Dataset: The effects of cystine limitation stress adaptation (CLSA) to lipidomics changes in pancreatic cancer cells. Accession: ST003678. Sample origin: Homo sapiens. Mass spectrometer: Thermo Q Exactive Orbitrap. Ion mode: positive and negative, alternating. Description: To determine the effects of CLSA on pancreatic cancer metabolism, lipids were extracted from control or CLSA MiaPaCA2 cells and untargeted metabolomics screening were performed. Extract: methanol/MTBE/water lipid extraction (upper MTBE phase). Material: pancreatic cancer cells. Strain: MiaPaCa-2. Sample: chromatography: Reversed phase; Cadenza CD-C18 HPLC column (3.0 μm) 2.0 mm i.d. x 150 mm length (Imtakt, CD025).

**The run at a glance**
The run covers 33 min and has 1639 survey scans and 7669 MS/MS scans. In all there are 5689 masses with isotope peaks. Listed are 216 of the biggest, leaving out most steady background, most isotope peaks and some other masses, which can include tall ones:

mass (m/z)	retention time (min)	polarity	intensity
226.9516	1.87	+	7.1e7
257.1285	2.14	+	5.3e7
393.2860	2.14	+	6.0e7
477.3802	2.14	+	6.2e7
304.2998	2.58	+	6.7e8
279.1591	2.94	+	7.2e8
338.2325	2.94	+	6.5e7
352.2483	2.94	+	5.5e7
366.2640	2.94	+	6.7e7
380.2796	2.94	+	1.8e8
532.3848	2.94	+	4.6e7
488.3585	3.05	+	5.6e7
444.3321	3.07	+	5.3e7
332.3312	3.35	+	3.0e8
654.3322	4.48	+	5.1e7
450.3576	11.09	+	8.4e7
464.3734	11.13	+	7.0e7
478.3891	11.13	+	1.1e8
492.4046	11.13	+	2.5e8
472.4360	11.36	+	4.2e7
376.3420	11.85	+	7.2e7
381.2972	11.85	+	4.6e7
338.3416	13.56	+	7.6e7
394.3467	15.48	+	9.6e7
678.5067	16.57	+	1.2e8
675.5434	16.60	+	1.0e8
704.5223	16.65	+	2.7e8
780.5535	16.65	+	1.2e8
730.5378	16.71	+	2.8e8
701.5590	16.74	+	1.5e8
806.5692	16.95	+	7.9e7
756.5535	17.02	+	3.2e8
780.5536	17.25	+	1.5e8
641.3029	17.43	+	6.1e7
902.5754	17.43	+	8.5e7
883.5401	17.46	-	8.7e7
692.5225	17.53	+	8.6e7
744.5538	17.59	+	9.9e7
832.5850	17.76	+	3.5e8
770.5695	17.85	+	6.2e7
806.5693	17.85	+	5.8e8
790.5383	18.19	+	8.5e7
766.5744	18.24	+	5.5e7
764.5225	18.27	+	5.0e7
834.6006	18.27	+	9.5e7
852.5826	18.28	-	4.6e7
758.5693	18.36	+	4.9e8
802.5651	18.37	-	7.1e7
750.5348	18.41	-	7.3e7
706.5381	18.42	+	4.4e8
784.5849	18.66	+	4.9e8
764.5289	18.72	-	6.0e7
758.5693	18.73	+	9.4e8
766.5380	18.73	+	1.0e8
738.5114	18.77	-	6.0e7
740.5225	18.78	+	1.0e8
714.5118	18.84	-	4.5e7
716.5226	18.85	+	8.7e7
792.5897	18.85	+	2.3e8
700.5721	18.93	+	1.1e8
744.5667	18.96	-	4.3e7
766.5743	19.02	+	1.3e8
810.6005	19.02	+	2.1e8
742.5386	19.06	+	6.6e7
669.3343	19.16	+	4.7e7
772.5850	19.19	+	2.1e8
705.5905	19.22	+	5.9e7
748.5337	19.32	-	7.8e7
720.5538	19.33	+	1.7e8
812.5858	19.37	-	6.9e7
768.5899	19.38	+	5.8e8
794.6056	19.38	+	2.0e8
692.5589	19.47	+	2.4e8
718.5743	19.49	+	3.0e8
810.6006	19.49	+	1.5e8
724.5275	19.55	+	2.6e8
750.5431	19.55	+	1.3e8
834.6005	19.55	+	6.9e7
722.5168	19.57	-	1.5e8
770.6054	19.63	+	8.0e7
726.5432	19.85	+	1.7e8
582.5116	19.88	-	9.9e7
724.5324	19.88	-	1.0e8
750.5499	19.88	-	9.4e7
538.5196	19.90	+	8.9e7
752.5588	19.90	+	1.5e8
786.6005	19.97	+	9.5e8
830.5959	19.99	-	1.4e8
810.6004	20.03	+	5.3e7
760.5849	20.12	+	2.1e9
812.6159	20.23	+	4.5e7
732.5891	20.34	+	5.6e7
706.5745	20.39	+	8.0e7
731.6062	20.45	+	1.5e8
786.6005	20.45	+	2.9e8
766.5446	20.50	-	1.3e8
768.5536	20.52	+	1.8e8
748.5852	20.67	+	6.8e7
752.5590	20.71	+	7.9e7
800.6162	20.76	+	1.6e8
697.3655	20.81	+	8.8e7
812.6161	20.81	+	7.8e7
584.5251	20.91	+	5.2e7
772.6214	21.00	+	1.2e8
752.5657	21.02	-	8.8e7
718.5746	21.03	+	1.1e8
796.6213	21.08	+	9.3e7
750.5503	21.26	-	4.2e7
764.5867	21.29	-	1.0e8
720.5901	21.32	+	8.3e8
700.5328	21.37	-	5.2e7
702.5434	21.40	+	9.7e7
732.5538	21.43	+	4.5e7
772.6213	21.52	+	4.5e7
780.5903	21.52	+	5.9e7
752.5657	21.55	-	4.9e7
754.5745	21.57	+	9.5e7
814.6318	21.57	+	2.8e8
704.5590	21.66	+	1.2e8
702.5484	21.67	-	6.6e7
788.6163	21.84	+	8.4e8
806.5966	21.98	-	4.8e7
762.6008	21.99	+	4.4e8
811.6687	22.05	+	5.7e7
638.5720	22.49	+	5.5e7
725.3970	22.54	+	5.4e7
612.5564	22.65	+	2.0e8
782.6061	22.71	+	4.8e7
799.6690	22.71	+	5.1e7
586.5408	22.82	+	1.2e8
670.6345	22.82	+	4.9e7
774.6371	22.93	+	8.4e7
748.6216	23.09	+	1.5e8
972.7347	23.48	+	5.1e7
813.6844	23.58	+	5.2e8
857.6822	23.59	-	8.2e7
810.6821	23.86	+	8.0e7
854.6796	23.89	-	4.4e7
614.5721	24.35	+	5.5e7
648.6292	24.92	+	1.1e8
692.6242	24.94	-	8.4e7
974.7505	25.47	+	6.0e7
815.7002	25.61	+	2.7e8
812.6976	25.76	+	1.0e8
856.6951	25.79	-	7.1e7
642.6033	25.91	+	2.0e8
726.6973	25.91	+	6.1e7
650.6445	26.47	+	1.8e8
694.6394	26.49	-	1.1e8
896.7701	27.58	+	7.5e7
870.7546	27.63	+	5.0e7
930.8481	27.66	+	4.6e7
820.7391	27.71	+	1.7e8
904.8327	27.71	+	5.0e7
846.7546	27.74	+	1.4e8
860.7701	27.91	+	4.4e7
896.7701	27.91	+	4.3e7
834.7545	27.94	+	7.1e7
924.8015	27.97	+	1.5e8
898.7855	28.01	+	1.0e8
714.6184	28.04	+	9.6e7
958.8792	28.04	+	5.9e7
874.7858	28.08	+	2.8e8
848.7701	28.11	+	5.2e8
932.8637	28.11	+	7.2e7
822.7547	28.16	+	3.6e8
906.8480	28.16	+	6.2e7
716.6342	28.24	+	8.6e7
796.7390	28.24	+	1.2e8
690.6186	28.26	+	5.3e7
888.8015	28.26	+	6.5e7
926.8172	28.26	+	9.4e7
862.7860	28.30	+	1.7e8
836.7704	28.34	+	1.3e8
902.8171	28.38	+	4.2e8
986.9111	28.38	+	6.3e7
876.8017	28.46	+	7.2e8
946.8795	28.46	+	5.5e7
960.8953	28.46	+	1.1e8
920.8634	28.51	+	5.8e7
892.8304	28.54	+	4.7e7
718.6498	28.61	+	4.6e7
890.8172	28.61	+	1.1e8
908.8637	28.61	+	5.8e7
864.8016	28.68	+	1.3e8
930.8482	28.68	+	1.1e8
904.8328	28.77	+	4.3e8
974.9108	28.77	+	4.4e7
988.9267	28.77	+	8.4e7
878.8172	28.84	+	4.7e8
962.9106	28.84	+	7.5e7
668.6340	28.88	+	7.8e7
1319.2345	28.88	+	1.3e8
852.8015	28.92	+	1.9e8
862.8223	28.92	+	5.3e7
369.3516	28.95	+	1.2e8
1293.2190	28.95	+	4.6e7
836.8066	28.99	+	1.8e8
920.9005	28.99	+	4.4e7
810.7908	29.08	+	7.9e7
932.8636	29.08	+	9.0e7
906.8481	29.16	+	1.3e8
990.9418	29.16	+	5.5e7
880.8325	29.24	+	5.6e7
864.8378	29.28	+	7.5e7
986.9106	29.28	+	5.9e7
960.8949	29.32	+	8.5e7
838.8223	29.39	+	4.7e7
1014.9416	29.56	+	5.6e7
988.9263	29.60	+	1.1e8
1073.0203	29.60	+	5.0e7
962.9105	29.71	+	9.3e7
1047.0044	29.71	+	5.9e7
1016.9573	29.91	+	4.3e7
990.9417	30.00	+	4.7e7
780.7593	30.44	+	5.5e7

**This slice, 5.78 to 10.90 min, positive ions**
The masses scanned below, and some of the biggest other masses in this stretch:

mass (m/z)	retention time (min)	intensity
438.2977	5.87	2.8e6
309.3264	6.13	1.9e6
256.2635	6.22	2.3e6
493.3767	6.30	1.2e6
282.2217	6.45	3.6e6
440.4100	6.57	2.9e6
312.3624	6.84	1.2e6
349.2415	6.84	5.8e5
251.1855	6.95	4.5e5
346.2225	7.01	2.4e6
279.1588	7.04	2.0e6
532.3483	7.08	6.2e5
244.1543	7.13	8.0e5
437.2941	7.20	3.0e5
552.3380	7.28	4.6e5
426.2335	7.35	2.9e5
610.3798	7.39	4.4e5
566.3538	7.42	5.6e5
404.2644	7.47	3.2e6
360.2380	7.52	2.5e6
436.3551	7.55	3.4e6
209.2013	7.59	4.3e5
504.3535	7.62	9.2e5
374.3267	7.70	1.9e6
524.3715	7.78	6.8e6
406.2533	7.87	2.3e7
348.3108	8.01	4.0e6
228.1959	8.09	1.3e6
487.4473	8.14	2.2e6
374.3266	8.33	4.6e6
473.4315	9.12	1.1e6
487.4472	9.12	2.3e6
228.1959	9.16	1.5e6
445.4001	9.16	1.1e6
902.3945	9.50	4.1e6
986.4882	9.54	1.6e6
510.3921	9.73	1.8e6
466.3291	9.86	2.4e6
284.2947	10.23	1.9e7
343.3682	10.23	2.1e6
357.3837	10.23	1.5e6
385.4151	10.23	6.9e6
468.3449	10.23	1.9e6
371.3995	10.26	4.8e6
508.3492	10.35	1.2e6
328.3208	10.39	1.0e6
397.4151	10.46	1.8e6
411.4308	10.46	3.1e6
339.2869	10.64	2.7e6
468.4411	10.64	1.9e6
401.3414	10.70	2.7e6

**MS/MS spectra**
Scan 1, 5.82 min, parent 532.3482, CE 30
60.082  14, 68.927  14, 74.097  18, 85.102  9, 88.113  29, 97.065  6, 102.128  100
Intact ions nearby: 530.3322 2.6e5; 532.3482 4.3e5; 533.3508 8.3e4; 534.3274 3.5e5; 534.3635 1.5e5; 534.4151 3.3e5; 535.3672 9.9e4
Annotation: Candidate ion formulas, none certain: C27H50NO9+ 0.84. If C27H50NO9+: assigned product ions: 97.065 C6H9O+, 85.102 C6H13+.

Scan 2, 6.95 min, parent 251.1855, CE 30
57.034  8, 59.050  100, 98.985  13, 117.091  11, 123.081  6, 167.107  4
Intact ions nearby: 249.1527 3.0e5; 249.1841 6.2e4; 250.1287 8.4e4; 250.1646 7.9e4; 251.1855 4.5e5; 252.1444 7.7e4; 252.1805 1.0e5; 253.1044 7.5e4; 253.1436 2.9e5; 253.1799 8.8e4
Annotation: [M+H]+ of C12H26O5; a weak lead is Tetrapropylene glycol, CC(O)COC(C)COC(C)COC(C)CO or something close to it. Estimated probability 0.51.
Candidates for C12H26O5 [M+H]+, with the chance of each: Tetrapropylene glycol, CC(O)COC(C)COC(C)COC(C)CO, p=0.32; CC(O)COCC(C)OC(C)COCC(C)O, p=0.07; 1-[2-[2-(2-hydroxypropoxy)propoxy]propoxy]propan-2-ol, CC(O)COCC(C)OCC(C)OCC(C)O, p=0.06; 3-[3-[3-(3-hydroxypropoxy)propoxy]propoxy]propan-1-ol, OCCCOCCCOCCCOCCCO, p=0.04; something else, p=0.51
Peak formulas, by exact mass: 57.034 = C3H5O+; 59.050 = C3H7O+; 117.091 = C6H13O2+; 123.081 = C8H11O+; 167.107 = C10H15O2+

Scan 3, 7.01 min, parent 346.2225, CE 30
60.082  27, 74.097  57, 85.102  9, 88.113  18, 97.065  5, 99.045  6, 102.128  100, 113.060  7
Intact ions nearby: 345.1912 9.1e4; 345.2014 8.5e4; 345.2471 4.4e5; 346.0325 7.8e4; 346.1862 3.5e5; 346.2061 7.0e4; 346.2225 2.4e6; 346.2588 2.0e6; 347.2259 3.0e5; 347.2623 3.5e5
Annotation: Best ion formula, uncertain: C17H32NO6+. Estimated probability 0.89. The spectrum may be mixed.
Peak formulas, by exact mass: 85.102 = C6H13+; 97.065 = C6H9O+; 99.045 = C5H7O2+; 113.060 = C6H9O2+

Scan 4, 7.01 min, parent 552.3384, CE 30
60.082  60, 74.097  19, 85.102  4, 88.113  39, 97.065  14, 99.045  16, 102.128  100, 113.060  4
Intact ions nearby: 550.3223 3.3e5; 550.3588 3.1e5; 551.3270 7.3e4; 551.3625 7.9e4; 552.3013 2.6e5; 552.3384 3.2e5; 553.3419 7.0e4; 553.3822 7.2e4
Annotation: Candidate ion formulas, none certain: C26H50NO11+ 0.83. If C26H50NO11+: peaks explained: 113.060 C6H9O2+, 99.045 C5H7O2+, 97.065 C6H9O+, 85.102 C6H13+.

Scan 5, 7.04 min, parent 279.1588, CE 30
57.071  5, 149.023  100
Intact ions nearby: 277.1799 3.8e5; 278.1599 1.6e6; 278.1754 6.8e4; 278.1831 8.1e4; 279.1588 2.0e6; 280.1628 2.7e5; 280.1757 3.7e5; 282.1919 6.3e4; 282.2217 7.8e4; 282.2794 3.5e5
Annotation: Likely formula C16H22O4 ([M+H]+, ion C16H23O4+). Estimated probability 0.99. Class: Benzene and substituted derivatives.
Peak formulas, by exact mass: 57.071 = C4H9+; 149.023 = C8H5O3+

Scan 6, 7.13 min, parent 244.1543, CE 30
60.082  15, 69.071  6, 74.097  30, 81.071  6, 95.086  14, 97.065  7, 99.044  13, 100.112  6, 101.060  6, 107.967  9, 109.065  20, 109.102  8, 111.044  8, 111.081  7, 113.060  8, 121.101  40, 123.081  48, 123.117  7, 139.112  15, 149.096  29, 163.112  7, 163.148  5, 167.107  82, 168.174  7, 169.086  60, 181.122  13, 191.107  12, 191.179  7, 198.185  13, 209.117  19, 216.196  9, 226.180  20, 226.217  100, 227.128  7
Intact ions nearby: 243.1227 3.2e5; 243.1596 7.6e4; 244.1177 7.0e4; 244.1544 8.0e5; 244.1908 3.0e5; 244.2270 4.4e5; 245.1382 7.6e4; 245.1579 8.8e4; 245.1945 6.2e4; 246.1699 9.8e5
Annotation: Composition C12H22NO4+; not identified further. Estimated probability 1.00. The spectrum may be mixed.
Peak formulas, by exact mass: 69.071 = C5H9+; 81.071 = C6H9+; 95.086 = C7H11+; 97.065 = C6H9O+; 99.044 = C5H7O2+; 101.060 = C5H9O2+; 109.065 = C7H9O+; 109.102 = C8H13+; 111.044 = C6H7O2+; 111.081 = C7H11O+; 113.060 = C6H9O2+; 121.101 = C9H13+; 123.081 = C8H11O+; 123.117 = C9H15+; 139.112 = C9H15O+; 149.096 = C10H13O+; 163.112 = C11H15O+; 167.107 = C10H15O2+ (loss of C2H7NO2); 169.086 = C9H13O3+ (loss of C3H9NO); 181.122 = C11H17O2+ (loss of CH5NO2); 191.107 = C12H15O2+ (loss of 2 H2O + NH3); 209.117 = C12H17O3+ (loss of H2O + NH3); 227.128 = C12H19O4+ (loss of NH3)

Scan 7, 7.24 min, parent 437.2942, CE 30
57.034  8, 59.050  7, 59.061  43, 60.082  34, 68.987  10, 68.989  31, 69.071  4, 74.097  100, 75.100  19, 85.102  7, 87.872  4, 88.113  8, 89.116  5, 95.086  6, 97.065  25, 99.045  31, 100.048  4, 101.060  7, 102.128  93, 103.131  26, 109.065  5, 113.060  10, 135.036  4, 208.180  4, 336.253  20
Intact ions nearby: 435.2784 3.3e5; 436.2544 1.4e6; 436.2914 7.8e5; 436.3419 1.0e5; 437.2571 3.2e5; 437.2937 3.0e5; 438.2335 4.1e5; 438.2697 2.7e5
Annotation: Small ions: 113.060 C6H9O2+, 109.065 C7H9O+, 102.128 C6H16N+, 101.060 C5H9O2+, 99.045 C5H7O2+, 97.065 C6H9O+, 95.086 C7H11+, 88.113 C5H14N+, 85.102 C6H13+, 74.097 C4H12N+, 60.082 C3H10N+, 59.061 C2H7N2+, 59.050 C3H7O+, 57.034 C3H5O+. The spectrum may be mixed.

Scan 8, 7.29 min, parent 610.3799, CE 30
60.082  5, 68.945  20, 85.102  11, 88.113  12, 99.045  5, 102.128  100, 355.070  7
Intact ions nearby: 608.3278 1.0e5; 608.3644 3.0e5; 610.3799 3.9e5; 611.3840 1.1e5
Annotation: Candidate ion formulas, none certain: C29H56NO12+ 0.68. If C29H56NO12+: fragments: 99.045 C5H7O2+, 85.102 C6H13+.

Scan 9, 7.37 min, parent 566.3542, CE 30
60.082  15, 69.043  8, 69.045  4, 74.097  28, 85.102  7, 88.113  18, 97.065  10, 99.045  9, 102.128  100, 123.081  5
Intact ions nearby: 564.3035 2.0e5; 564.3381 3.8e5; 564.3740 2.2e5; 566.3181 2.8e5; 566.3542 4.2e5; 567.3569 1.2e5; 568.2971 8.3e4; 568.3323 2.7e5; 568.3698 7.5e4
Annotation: Small ions: 123.081 C8H11O+, 102.128 C6H16N+, 99.045 C5H7O2+, 97.065 C6H9O+, 88.113 C5H14N+, 85.102 C6H13+, 74.097 C4H12N+, 60.082 C3H10N+.

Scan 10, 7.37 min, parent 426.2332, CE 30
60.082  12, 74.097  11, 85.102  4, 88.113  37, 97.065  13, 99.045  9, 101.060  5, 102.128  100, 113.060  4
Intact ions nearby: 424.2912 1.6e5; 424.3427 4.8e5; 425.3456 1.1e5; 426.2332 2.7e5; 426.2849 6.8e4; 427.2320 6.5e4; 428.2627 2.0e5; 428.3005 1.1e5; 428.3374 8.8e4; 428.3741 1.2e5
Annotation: Mass differences fit C12H20O10 to 102.128. Candidate ion formulas, none certain: C18H36NO10+ 0.83. If C18H36NO10+: assigned ions: 113.060 C6H9O2+, 101.060 C5H9O2+, 99.045 C5H7O2+, 97.065 C6H9O+, 85.102 C6H13+.

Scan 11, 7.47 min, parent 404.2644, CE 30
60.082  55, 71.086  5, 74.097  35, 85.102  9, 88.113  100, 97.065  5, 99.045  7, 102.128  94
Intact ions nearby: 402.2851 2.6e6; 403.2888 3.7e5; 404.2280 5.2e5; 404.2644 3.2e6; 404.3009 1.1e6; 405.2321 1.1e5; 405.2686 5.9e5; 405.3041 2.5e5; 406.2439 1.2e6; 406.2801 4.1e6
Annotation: Candidate ion formulas, none certain: C20H38NO7+ 0.88. If C20H38NO7+: assigned ions: 99.045 C5H7O2+, 97.065 C6H9O+, 85.102 C6H13+, 71.086 C5H11+.

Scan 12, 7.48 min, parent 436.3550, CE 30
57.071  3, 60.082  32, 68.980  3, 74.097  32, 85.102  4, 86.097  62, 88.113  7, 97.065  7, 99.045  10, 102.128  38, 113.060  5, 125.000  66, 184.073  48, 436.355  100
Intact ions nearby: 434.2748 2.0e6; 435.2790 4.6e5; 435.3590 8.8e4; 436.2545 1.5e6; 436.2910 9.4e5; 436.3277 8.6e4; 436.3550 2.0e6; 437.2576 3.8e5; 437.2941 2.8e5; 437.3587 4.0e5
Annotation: Likely formula C23H50NO4P ([M+H]+, ion C23H51NO4P+). Estimated probability 0.83. Class: Organonitrogen compounds. The spectrum may be mixed.
Candidates for C23H50NO4P [M+H]+, with the chance of each: 2-[hydroxy(octadecoxy)phosphoryl]oxyethyl-trimethylazanium, CCCCCCCCCCCCCCCCCCOP(=O)([O-])OCC[N+](C)(C)C, p=0.49; something else, p=0.51
Peak formulas, by exact mass: 57.071 = C4H9+; 60.082 = C3H10N+; 74.097 = C4H12N+; 85.102 = C6H13+; 86.097 = C5H12N+; 88.113 = C5H14N+; 97.065 = C6H9O+; 102.128 = C6H16N+; 125.000 = C2H6O4P+; 184.073 = C5H15NO4P+; 436.355 = precursor

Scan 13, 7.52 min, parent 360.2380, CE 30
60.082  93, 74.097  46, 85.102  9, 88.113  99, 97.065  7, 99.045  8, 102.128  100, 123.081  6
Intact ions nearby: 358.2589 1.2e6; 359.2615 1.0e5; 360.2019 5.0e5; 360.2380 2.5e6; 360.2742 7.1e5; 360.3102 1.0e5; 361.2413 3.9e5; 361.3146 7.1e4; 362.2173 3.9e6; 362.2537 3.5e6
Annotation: Best ion formula, uncertain: C18H34NO6+. The call may need more than this one scan. Estimated probability 0.79.
Peak formulas, by exact mass: 60.082 = C3H10N+; 74.097 = C4H12N+; 85.102 = C6H13+; 88.113 = C5H14N+; 97.065 = C6H9O+; 99.045 = C5H7O2+; 102.128 = C6H16N+; 123.081 = C8H11O+

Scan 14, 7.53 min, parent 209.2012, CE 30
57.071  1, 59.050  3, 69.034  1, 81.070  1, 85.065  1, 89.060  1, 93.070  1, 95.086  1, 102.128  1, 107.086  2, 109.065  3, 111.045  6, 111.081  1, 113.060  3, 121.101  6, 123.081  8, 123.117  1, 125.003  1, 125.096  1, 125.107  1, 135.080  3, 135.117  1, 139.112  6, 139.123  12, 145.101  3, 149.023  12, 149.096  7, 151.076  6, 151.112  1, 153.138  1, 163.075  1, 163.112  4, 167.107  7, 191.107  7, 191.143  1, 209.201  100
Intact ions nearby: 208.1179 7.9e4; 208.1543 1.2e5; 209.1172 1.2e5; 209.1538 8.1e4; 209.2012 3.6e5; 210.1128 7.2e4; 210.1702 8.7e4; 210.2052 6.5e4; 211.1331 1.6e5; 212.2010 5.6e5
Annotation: Best ion formula, uncertain: C13H25N2+. The call may need more than this one scan.

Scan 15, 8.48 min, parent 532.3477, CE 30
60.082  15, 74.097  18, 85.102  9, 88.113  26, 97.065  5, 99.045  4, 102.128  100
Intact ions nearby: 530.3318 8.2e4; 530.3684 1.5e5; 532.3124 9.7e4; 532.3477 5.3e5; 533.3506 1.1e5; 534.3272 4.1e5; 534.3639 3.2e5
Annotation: Candidate ion formulas, none certain: C27H50NO9+ 0.89. If C27H50NO9+: fragment formulas: 99.045 C5H7O2+, 97.065 C6H9O+, 85.102 C6H13+.

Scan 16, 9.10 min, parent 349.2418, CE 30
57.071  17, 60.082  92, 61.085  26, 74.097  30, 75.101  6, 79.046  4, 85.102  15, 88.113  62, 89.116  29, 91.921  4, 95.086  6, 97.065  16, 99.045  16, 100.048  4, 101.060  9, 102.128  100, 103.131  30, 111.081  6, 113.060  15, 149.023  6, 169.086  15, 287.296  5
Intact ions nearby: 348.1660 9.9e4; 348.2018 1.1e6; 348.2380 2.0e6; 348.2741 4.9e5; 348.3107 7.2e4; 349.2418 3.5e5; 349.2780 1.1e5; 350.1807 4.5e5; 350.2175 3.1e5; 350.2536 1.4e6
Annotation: Best ion formula, uncertain: C17H34NO6+. What was isolated is the M+1 isotope of that ion. Estimated probability 0.84.

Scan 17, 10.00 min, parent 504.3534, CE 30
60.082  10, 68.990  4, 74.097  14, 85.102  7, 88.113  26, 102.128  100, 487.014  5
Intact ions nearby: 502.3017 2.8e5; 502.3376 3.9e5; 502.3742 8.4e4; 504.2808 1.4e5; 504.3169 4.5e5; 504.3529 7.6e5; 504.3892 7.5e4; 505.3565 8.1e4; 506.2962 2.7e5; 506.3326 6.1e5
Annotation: Candidate ion formulas, none certain: C26H50NO8+ 0.89. If C26H50NO8+: assigned product ions: 102.128 C6H16N+, 88.113 C5H14N+, 85.102 C6H13+, 74.097 C4H12N+, 60.082 C3H10N+.

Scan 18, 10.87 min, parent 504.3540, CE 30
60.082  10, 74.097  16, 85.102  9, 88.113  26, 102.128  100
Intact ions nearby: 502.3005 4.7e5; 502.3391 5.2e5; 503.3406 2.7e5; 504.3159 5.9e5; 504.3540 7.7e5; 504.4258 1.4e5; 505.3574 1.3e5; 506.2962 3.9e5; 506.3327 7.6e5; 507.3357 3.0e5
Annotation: Candidate ion formulas, none certain: C26H50NO8+ 0.86. If C26H50NO8+: fragment formulas: 102.128 C6H16N+, 88.113 C5H14N+, 85.102 C6H13+, 74.097 C4H12N+, 60.082 C3H10N+.

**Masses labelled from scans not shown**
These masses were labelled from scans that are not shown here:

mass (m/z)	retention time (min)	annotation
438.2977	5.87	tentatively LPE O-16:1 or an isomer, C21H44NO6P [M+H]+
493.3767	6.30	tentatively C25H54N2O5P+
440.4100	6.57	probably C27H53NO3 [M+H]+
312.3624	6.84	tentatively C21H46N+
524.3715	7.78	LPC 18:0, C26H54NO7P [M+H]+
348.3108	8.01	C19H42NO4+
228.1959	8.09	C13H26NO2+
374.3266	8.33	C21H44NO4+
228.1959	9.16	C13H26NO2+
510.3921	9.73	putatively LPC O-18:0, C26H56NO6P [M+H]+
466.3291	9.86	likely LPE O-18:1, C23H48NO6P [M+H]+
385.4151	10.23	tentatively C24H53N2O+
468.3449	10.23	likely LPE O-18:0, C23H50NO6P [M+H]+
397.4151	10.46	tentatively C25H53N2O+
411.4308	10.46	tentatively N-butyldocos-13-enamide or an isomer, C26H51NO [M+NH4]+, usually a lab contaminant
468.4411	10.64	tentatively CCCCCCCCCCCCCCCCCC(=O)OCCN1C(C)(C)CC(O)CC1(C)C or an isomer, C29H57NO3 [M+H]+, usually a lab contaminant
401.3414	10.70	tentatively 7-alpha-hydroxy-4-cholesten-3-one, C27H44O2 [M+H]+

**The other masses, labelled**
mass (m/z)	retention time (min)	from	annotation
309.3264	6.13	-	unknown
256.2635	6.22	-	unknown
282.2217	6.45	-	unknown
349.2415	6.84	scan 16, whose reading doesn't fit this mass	unknown
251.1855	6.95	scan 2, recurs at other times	tentatively Tetrapropylene glycol or an isomer, C12H26O5 [M+H]+, usually a lab contaminant (perhaps background, or a peak's tail)
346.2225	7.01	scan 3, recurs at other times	tentatively C17H32NO6+ (the spectrum may be mixed) (perhaps background, or a peak's tail)
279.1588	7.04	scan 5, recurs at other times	probably C16H22O4 [M+H]+ (perhaps background, or a peak's tail)
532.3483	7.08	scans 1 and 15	unknown
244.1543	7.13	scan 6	C12H22NO4+ (the spectrum may be mixed)
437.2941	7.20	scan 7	unknown
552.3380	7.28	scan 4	unknown
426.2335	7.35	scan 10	unknown
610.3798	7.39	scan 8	unknown
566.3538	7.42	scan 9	unknown
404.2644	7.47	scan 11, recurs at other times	unknown (perhaps background, or a peak's tail)
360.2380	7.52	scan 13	tentatively C18H34NO6+
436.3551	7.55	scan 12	probably C23H50NO4P [M+H]+ (the spectrum may be mixed)
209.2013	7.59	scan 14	tentatively C13H25N2+
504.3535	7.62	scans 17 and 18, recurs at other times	unknown (perhaps background, or a peak's tail)
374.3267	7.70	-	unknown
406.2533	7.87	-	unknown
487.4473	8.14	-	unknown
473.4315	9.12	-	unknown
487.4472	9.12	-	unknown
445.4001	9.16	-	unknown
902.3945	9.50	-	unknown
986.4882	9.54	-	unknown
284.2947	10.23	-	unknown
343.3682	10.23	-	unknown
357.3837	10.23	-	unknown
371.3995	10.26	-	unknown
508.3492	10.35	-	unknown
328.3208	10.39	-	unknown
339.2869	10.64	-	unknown